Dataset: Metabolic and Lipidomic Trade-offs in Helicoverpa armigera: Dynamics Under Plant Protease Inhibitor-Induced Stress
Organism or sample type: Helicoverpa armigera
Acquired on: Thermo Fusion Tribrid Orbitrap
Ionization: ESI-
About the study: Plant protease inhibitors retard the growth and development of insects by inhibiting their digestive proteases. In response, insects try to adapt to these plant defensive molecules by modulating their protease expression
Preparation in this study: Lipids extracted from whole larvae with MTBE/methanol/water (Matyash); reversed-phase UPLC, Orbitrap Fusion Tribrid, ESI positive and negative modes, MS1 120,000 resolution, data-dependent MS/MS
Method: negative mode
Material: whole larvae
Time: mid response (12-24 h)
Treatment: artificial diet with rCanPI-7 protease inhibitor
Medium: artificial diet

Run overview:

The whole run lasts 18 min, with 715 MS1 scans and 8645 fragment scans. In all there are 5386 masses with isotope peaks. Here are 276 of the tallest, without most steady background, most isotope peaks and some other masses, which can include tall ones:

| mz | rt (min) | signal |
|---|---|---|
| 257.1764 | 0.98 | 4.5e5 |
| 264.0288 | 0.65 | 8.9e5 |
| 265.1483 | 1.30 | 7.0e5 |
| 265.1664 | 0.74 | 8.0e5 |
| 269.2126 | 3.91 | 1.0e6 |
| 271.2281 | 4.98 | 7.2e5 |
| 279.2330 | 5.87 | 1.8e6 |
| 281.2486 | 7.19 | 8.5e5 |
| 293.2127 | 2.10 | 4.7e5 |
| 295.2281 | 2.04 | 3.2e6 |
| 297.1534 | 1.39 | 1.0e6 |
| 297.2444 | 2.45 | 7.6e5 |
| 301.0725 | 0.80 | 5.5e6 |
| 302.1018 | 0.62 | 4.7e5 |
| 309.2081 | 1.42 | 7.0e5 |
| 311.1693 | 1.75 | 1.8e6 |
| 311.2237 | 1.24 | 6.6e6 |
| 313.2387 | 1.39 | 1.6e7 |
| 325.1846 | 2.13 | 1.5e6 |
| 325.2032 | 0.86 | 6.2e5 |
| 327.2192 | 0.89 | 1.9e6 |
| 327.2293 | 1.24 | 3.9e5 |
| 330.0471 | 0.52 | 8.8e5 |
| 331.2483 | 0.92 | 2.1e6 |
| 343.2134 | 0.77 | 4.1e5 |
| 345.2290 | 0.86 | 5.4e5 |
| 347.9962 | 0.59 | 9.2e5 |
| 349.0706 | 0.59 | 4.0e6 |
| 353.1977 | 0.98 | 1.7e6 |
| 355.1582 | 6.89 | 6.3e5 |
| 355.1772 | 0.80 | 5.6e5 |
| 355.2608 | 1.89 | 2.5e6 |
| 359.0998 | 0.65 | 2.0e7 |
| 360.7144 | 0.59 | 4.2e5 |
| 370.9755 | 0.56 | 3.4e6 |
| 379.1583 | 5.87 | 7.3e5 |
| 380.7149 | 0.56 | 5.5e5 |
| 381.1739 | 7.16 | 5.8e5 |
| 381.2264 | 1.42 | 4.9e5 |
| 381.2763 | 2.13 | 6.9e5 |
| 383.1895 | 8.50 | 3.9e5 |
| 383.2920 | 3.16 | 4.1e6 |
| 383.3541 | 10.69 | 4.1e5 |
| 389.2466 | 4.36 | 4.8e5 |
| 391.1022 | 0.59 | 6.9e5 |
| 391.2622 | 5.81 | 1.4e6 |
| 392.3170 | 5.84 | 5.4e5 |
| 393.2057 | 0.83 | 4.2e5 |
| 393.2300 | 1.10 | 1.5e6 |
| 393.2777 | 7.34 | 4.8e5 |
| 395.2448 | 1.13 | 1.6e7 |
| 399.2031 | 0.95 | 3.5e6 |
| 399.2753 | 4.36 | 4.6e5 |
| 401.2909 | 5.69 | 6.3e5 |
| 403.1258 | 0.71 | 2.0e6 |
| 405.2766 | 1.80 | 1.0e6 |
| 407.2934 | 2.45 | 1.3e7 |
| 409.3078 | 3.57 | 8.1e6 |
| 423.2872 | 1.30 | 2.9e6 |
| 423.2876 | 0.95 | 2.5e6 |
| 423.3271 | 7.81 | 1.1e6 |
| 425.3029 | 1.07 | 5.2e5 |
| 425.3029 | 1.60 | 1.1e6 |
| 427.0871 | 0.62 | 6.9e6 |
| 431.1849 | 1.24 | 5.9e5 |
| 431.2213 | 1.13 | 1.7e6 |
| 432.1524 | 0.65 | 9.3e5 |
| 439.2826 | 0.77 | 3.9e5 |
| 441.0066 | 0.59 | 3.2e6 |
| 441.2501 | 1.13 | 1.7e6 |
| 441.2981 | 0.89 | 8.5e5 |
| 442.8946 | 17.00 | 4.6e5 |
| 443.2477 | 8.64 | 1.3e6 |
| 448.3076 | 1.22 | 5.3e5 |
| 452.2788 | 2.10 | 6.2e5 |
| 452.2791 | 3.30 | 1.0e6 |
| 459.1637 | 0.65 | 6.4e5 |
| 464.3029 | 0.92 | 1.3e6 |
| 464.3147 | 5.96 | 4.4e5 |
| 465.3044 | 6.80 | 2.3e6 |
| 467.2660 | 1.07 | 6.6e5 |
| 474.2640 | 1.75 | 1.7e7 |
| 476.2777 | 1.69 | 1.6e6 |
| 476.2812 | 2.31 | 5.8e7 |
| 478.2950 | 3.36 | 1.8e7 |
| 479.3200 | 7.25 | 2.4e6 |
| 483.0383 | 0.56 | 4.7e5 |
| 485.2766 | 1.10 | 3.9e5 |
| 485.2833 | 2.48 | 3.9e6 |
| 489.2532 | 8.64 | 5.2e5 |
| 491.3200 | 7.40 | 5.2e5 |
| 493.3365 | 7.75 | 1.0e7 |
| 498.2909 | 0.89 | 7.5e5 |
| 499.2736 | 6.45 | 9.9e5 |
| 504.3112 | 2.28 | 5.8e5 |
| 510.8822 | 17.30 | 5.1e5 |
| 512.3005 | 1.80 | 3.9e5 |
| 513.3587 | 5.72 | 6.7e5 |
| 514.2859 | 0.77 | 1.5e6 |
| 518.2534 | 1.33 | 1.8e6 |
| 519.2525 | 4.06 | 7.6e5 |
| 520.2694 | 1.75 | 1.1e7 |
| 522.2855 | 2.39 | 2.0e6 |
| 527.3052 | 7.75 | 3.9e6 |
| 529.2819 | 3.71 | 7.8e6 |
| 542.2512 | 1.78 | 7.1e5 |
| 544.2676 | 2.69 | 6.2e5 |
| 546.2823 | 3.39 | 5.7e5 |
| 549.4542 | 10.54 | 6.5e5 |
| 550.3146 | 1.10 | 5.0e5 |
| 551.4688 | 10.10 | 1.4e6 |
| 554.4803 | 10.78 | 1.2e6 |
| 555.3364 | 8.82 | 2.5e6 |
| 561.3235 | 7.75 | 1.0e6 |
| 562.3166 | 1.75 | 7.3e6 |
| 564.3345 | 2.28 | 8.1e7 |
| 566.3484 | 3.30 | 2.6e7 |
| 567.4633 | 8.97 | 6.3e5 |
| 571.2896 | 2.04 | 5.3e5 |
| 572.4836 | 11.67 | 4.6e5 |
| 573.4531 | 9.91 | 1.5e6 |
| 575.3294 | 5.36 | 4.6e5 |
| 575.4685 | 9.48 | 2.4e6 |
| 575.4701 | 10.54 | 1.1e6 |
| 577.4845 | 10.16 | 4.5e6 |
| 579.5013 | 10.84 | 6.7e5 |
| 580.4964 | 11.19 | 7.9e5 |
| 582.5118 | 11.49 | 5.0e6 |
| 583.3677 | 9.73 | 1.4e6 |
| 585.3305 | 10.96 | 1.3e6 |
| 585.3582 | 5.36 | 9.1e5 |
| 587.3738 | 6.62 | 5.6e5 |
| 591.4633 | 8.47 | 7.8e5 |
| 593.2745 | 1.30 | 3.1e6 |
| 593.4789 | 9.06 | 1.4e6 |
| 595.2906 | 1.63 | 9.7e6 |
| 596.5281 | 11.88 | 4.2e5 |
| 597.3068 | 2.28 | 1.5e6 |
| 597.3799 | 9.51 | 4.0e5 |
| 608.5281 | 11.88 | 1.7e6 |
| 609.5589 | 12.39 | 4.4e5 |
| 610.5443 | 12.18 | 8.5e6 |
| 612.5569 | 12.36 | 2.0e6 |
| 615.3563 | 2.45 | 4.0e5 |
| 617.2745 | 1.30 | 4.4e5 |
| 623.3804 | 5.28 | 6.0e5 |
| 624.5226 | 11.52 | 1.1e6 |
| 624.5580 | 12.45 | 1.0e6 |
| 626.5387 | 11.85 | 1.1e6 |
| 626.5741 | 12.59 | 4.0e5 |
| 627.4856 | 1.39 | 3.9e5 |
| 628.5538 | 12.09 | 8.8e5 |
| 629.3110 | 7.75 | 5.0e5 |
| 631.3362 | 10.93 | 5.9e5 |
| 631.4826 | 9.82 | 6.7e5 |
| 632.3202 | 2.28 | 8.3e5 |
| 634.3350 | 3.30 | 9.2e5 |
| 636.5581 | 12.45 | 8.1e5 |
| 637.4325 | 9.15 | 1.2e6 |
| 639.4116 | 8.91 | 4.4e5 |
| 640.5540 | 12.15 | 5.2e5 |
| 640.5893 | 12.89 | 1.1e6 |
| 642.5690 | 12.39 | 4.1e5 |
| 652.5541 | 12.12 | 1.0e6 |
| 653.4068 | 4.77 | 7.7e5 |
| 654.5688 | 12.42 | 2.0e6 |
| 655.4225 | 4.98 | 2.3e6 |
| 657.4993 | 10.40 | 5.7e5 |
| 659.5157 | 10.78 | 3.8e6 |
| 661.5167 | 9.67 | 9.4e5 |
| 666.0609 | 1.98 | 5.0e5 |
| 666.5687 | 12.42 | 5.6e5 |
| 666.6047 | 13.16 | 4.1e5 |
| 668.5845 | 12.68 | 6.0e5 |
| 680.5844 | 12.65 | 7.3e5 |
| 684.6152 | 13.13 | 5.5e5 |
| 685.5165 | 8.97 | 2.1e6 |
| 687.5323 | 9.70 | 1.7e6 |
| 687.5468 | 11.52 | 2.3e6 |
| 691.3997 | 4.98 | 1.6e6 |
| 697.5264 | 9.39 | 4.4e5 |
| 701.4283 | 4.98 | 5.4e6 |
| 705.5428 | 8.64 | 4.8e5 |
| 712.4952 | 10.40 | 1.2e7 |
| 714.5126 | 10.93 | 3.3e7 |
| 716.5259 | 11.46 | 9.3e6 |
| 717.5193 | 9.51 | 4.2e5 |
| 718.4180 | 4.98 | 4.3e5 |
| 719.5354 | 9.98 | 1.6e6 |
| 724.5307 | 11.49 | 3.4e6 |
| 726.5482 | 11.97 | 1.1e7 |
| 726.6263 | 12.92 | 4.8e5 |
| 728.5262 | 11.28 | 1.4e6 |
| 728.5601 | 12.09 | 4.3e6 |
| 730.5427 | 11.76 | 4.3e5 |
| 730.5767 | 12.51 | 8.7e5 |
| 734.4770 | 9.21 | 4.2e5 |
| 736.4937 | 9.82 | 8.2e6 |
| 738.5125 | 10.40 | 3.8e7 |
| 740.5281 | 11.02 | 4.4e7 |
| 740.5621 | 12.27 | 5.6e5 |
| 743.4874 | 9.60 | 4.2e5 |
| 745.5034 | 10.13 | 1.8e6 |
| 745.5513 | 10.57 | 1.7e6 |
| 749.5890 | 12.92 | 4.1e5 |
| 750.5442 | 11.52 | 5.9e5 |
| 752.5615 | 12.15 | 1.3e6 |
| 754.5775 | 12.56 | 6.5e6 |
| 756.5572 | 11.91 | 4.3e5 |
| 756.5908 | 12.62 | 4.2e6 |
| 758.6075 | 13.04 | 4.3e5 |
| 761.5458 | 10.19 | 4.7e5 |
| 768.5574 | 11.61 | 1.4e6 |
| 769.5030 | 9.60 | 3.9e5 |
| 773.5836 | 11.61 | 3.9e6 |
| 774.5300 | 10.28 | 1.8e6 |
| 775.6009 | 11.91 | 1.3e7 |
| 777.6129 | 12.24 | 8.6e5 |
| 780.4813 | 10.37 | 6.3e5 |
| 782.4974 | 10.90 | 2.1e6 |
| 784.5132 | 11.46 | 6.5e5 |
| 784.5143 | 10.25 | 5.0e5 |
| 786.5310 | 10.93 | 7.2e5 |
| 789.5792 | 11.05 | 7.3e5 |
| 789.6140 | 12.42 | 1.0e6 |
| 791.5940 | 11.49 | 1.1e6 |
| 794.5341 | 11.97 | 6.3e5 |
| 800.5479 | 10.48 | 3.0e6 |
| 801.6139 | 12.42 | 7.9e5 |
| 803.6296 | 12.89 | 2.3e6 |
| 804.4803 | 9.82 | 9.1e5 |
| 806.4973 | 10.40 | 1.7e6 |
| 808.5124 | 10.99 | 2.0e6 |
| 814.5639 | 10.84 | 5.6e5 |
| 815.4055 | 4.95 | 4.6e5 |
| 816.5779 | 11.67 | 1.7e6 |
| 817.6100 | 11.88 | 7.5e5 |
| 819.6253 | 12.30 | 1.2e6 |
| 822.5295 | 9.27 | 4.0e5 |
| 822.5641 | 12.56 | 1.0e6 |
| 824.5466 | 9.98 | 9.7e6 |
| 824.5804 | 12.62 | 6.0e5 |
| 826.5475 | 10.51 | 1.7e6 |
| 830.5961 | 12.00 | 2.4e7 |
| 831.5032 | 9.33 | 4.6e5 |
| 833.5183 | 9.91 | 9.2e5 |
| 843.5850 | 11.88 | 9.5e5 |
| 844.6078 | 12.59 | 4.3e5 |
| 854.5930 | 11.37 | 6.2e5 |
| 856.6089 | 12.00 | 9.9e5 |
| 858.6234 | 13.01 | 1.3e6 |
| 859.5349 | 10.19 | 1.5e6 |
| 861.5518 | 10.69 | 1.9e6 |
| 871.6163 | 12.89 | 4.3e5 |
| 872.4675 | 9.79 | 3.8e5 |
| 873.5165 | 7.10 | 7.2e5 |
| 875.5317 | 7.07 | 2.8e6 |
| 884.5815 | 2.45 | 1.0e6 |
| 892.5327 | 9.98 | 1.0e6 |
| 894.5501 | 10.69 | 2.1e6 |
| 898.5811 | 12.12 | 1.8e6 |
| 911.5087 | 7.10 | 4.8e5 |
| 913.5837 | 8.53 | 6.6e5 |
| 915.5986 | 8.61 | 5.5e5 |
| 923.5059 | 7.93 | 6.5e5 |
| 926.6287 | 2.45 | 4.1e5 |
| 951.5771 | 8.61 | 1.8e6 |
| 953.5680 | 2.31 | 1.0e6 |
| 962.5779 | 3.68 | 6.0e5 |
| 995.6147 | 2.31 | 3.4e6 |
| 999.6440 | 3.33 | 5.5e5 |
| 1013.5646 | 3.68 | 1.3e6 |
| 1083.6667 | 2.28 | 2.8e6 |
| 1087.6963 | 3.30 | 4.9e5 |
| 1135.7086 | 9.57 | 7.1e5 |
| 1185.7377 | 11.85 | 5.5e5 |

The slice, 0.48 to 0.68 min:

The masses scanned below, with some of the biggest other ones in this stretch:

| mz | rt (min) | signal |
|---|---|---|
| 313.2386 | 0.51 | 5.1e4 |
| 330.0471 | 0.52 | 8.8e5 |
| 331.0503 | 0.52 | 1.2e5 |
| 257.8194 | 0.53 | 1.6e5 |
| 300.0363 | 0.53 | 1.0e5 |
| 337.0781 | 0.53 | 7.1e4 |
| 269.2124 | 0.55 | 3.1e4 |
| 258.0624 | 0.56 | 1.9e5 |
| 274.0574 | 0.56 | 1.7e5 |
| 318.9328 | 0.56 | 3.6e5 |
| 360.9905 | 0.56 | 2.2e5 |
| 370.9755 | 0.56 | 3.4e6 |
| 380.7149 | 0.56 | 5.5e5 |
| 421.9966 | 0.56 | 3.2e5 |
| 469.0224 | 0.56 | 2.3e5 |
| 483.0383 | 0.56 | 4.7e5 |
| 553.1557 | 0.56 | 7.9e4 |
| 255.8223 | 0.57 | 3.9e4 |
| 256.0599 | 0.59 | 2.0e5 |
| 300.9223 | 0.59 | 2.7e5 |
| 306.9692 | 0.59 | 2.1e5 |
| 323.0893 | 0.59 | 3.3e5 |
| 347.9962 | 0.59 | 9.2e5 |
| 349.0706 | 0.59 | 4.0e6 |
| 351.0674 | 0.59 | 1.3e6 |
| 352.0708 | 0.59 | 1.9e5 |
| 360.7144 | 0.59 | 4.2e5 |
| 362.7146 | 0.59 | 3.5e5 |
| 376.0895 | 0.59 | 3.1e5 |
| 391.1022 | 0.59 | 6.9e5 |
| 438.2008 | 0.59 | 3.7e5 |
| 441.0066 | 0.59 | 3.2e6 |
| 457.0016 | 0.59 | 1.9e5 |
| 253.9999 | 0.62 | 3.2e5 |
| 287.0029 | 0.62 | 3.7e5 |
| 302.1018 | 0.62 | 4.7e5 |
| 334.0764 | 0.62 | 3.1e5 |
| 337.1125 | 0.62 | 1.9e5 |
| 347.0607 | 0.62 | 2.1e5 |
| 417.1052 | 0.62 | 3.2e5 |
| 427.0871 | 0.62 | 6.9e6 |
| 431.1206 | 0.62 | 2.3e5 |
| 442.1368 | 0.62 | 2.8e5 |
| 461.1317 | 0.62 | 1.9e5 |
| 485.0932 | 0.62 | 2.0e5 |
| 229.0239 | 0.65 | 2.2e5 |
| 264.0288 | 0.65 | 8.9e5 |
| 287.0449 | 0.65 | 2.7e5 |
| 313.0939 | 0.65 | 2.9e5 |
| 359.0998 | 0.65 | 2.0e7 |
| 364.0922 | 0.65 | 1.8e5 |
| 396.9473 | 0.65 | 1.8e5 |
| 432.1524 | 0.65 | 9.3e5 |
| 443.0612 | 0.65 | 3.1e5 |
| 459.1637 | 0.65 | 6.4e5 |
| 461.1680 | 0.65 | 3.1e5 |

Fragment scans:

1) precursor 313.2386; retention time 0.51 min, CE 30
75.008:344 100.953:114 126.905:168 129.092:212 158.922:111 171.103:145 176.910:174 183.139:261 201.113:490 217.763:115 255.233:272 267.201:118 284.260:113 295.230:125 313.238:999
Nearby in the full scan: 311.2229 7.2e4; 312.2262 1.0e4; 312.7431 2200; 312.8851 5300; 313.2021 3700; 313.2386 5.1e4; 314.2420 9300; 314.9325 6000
Ion C18H33O4-, likely [M-H]- of C18H34O4; structure open. Estimated probability 0.75.
Fragment ions: 75.008 C2H3O3-; 129.092 C7H13O2-; 171.103 C9H15O3-; 183.139 C11H19O2-; 201.113 C10H17O4-; 255.233 C16H31O2-; 313.238 C18H33O4- precursor

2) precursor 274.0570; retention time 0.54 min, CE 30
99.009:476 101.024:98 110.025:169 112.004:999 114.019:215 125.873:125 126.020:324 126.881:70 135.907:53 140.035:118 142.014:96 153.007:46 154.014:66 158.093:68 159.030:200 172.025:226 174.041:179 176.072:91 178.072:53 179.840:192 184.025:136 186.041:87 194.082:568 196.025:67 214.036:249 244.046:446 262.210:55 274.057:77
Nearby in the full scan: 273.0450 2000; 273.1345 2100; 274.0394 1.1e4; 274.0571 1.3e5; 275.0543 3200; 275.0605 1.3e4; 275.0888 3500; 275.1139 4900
Ion formula C10H12NO8-; adduct and structure open. Estimated probability 0.97.
Fragment ions: 99.009 C4H3O3-; 101.024 C4H5O3-; 110.025 C5H4NO2-; 112.004 C4H2NO3-; 114.019 C4H4NO3-; 126.020 C5H4NO3-; 140.035 C6H6NO3-; 142.014 C5H4NO4-; 154.014 C6H4NO4-; 159.030 C6H7O5-; 172.025 C6H6NO5-; 174.041 C6H8NO5-; 184.025 C7H6NO5-; 186.041 C7H8NO5-; 196.025 C8H6NO5-; 214.036 C8H8NO6-; 244.046 C9H10NO7-; 274.057 C10H12NO8- precursor

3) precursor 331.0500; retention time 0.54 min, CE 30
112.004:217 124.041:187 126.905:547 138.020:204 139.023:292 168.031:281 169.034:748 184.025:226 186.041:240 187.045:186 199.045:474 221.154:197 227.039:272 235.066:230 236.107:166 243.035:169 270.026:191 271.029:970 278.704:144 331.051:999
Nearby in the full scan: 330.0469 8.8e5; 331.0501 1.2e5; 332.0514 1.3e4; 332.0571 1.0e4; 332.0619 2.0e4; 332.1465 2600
Neutral losses: C2H4O2 to 271.029. Formula: undetermined. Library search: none.

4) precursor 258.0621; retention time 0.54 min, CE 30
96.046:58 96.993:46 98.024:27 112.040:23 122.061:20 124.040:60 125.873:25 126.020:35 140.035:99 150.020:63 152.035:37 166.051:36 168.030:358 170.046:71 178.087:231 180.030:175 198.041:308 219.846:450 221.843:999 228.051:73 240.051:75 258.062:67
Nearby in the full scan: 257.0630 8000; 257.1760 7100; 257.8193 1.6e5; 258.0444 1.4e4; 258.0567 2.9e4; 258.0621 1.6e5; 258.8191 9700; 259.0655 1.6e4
Ion formula C10H12NO7-; adduct and structure open. Much of the strong signal is not assigned to this ion. The spectrum may be mixed.

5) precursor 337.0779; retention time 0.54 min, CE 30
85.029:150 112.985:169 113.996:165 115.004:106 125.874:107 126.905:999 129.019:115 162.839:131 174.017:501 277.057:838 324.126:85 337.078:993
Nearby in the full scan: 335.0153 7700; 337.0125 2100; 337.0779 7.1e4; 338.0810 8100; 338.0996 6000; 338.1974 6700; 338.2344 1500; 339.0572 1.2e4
Ion formula C12H17O11-; adduct and structure open. Estimated probability 0.98.
Fragment ions: 85.029 C4H5O2-; 113.996 C4H2O4-•; 115.004 C4H3O4-; 129.019 C5H5O4-; 174.017 C6H6O6-•; 277.057 C10H13O9-; 337.078 C12H17O11- precursor

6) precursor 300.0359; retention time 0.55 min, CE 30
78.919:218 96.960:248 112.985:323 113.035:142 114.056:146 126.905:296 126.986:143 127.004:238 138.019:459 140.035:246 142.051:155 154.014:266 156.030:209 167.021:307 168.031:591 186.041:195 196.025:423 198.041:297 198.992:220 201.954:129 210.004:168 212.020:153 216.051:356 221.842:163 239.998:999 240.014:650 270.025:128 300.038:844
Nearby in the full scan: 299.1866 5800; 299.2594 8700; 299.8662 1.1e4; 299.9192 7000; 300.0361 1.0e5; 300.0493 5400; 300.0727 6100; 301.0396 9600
Neutral losses: CH2O to 270.025, C2H4O2 to 240.014. Formula: undetermined. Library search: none.

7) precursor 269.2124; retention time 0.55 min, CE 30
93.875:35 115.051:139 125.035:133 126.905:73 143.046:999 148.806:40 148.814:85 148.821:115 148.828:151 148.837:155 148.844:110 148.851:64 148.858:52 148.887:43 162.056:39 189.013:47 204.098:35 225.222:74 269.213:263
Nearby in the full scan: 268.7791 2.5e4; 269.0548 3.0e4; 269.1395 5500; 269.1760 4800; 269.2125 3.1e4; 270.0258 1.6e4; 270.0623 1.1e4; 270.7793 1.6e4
Likely inorganic or metal-containing ion. This scan alone may not settle the call. Estimated probability 0.78. The spectrum may be mixed.

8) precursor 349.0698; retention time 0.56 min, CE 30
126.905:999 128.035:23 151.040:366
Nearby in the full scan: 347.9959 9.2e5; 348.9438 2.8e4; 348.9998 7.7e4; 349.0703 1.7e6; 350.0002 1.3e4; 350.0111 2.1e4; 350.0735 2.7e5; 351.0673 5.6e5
Ion C14H18ClO8-, likely [M+Cl]- of C14H18O8; structure open. Much of the strong signal is not assigned to this ion.

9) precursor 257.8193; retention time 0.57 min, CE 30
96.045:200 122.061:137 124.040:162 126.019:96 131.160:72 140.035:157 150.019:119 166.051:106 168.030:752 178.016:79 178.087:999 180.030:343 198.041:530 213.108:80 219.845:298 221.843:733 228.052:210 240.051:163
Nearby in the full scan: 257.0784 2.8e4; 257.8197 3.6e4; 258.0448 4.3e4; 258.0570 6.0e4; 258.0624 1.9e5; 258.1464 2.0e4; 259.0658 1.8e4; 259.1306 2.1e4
Likely inorganic or metal-containing ion. This scan alone may not settle the call. Estimated probability 0.78. The spectrum may be mixed.

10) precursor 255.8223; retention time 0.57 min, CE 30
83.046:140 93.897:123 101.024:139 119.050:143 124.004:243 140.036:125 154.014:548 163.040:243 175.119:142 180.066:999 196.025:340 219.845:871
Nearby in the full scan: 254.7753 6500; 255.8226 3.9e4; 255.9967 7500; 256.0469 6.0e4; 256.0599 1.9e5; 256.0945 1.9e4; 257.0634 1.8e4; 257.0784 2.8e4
Likely inorganic or metal-containing ion. This scan alone may not settle the call. Estimated probability 0.78. The spectrum may be mixed.

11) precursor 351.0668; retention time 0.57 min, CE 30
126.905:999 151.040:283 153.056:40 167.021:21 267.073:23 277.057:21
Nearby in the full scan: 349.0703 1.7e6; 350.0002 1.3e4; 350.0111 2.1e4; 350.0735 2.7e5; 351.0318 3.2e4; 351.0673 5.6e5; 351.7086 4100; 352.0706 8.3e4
Tentative composition C14H18ClO8-. What was isolated is the M+2 isotope of that ion.

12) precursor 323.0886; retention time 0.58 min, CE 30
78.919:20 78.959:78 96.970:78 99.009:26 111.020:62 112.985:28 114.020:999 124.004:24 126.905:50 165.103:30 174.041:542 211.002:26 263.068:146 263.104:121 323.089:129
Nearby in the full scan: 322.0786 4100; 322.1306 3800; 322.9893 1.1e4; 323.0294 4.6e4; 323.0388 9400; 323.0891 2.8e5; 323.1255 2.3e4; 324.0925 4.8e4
Neutral losses: C2H4O2 to 263.068. Formula candidates: C14H15N2O7-, score 0.86. Top candidate: [M-H]- of C14H16N2O7. If C14H15N2O7-: assigned ions: 263.068 C12H11N2O5-, 174.041 C6H8NO5-, 114.020 C4H4NO3-, 111.020 C4H3N2O2-. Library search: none.

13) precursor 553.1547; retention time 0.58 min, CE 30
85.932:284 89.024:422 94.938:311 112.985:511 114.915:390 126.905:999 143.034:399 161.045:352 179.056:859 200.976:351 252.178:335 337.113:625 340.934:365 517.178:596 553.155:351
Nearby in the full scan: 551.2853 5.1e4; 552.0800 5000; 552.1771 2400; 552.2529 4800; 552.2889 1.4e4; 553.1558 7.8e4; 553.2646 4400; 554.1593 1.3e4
Tentative composition C19H34ClO16-. Estimated probability 0.60.
Fragment ions: 89.024 C3H5O3-; 143.034 C6H7O4-; 161.045 C6H9O5-; 179.056 C6H11O6-; 337.113 C13H21O10-; 517.178 C19H33O16-; 553.155 C19H34ClO16- precursor

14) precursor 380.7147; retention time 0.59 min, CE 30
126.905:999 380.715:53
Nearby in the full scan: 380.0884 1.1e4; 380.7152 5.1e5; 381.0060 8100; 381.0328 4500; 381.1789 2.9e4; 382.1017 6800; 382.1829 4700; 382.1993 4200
Likely inorganic or metal-containing ion. This scan alone may not settle the call. Estimated probability 0.78.

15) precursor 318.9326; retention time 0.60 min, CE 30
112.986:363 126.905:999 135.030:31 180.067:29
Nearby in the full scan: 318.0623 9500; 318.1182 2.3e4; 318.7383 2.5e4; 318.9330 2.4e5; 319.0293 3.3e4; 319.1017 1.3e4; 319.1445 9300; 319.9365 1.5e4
Likely inorganic or metal-containing ion. Estimated probability 0.80.

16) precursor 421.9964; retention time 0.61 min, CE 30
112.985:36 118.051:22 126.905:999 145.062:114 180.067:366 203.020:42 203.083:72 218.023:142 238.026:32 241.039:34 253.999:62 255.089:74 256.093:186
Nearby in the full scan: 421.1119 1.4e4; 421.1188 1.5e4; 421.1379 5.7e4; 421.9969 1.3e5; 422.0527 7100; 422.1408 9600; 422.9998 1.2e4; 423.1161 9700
Likely inorganic or metal-containing ion. This scan alone may not settle the call. Estimated probability 0.78.

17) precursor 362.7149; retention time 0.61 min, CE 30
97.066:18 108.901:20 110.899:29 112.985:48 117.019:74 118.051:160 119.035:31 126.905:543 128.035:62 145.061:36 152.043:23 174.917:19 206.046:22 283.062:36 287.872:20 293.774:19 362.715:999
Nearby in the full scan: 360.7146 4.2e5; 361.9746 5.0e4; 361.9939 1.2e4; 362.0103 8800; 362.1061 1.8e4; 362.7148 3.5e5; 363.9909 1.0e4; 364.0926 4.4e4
Likely inorganic or metal-containing ion. This scan alone may not settle the call. Estimated probability 0.78.

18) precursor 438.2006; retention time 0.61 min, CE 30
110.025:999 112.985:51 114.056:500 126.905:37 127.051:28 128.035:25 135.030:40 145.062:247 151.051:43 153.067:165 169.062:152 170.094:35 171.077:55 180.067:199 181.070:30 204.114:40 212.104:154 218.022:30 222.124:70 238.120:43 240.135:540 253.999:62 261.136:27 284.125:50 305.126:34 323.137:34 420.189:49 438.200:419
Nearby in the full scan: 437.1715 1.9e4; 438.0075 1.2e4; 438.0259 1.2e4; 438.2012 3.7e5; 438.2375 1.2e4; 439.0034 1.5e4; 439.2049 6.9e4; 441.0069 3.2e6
Ion C19H28N5O7-, likely [M-H]- of C19H29N5O7; structure open. Estimated probability 0.81.
Fragment ions: 110.025 C5H4NO2-; 114.056 C5H8NO2-; 135.030 C4H7O5-; 145.062 C5H9N2O3-; 151.051 C7H7N2O2-; 153.067 C7H9N2O2-; 169.062 C7H9N2O3-; 171.077 C7H11N2O3-; 180.067 C9H10NO3-; 212.104 C9H14N3O3-; 222.124 C11H16N3O2-; 238.120 C11H16N3O3-; 240.135 C11H18N3O3-; 284.125 C12H18N3O5-; 420.189 C19H26N5O6-; 438.200 C19H28N5O7- precursor

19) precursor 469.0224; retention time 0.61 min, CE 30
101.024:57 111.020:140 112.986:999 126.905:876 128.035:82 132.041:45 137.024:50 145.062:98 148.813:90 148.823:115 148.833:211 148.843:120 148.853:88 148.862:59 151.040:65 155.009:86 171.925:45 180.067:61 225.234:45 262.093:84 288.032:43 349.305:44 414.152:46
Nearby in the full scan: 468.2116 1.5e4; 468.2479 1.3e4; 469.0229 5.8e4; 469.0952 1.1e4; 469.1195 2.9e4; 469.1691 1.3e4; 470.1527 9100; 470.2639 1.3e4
Likely inorganic or metal-containing ion. Estimated probability 0.80. The spectrum may be mixed.

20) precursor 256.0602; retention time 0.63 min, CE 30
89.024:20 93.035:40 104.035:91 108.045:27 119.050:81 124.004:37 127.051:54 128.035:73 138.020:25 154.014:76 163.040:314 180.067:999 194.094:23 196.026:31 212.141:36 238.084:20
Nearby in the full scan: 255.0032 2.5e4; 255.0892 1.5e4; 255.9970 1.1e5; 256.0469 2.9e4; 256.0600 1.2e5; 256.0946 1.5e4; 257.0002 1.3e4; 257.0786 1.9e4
Formula: undetermined. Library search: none. The spectrum may be mixed.

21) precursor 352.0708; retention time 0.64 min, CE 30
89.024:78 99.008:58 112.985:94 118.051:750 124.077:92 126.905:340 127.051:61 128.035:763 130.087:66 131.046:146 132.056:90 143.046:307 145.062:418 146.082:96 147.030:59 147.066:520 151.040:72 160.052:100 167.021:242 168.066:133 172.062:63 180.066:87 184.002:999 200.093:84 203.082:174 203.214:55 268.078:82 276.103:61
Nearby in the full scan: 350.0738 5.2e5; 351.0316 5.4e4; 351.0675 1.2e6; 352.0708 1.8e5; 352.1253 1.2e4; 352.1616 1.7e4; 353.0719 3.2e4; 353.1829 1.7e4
Formula: undetermined. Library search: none.

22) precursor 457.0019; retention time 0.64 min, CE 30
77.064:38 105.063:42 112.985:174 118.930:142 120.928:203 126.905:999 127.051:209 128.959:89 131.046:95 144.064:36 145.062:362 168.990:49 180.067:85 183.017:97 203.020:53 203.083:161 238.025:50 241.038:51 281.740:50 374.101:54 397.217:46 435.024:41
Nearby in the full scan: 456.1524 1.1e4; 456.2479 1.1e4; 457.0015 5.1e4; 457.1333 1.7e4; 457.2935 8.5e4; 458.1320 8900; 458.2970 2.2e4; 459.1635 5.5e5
Formula: undetermined. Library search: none. The spectrum may be mixed.

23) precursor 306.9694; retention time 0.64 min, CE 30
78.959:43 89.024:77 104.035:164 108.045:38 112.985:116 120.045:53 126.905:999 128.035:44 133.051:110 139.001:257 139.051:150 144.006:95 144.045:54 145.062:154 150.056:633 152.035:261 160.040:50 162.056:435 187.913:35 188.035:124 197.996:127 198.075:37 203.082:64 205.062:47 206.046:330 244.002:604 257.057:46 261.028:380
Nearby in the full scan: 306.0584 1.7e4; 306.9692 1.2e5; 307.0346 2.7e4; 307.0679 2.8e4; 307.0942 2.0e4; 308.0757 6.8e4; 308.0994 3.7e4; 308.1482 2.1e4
Neutral losses: C6H12O6 to 126.905. Formula: undetermined. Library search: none.

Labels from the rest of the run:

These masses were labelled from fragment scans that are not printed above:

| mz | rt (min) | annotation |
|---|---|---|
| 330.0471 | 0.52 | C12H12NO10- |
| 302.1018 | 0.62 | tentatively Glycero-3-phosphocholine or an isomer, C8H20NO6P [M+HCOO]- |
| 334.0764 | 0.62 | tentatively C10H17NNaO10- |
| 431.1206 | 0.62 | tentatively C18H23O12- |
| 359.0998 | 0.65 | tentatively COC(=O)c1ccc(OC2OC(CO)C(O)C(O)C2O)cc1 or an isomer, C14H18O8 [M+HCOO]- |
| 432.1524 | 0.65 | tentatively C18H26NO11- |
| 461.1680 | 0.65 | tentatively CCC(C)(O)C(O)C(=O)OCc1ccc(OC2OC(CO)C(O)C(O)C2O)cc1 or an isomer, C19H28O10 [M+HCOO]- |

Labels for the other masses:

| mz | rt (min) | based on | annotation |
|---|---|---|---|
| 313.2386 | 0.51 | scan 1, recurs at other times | probably C18H34O4 [M-H]- (perhaps background, or a peak's tail) |
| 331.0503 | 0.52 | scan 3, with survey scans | probably an isotope peak of 330.0471 |
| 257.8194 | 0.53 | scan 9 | probably an inorganic or metal-containing ion |
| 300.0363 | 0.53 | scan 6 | unknown |
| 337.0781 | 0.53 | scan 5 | C12H17O11- |
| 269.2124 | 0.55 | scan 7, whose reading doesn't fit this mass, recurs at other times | unknown (perhaps background, or a peak's tail) |
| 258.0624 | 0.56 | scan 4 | probably C10H12NO7- (the spectrum may be mixed) |
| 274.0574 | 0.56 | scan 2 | C10H12NO8- |
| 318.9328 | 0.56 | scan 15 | probably an inorganic or metal-containing ion |
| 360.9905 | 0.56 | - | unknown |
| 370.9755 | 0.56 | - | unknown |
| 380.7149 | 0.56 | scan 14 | probably an inorganic or metal-containing ion |
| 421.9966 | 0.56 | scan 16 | probably an inorganic or metal-containing ion |
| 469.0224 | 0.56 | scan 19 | probably an inorganic or metal-containing ion |
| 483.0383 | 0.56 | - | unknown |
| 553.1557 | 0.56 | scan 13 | tentatively C19H34ClO16- |
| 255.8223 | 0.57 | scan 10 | probably an inorganic or metal-containing ion |
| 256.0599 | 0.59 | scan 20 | unknown |
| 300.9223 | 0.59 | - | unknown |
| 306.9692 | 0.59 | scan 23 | unknown |
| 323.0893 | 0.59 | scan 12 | unknown |
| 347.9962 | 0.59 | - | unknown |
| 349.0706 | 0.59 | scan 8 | probably C14H18O8 [M+Cl]- (the spectrum may be mixed) |
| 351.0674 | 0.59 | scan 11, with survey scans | probably an isotope peak of 349.0706 |
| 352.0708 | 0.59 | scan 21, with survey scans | probably an isotope peak of 349.0706 |
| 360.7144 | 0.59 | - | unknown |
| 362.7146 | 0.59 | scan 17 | probably an inorganic or metal-containing ion |
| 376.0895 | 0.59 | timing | probably [M+NO3]- of the molecule that gives 349.0706 (C14H18O8) |
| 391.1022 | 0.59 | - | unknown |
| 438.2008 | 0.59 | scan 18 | probably C19H29N5O7 [M-H]- |
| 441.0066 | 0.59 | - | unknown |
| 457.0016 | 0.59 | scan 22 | unknown |
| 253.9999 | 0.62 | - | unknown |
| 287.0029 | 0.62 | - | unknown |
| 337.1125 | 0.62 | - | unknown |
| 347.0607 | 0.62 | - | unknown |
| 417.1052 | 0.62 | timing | probably [M+HCOO]- of the molecule that gives 431.1206 (tentatively C16H20O10) |
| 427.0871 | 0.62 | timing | probably [M+HCOO+HCOONa]- of the molecule that gives 359.0998 (tentatively COC(=O)c1ccc(OC2OC(CO)C(O)C(O)C2O)cc1 or an isomer) |
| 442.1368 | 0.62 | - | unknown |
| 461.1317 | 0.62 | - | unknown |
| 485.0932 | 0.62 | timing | probably [M+CF3COO]- of the molecule that gives 431.1206 (tentatively C16H20O10) |
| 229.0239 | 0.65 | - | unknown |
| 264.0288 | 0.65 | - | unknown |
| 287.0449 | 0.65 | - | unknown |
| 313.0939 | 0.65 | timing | probably [M-H]- of the molecule that gives 359.0998 (tentatively COC(=O)c1ccc(OC2OC(CO)C(O)C(O)C2O)cc1 or an isomer) |
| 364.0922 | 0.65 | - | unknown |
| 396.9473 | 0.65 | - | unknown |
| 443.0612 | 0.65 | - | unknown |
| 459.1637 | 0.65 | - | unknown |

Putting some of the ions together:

- At 0.59 min, 2 masses probably come from one molecule, C14H18O8: 349.0706 [M+Cl]- and 376.0895 [M+NO3]-.
- At 0.62 min, 3 masses probably come from one molecule, C16H20O10: 431.1206 [M+CH3COO]-, 417.1052 [M+HCOO]- and 485.0932 [M+CF3COO]-.
- At 0.65 min, 3 masses probably come from one molecule, tentatively COC(=O)c1ccc(OC2OC(CO)C(O)C(O)C2O)cc1 or an isomer (C14H18O8): 359.0998 [M+HCOO]-, 313.0939 [M-H]- and 427.0871 [M+HCOO+HCOONa]-.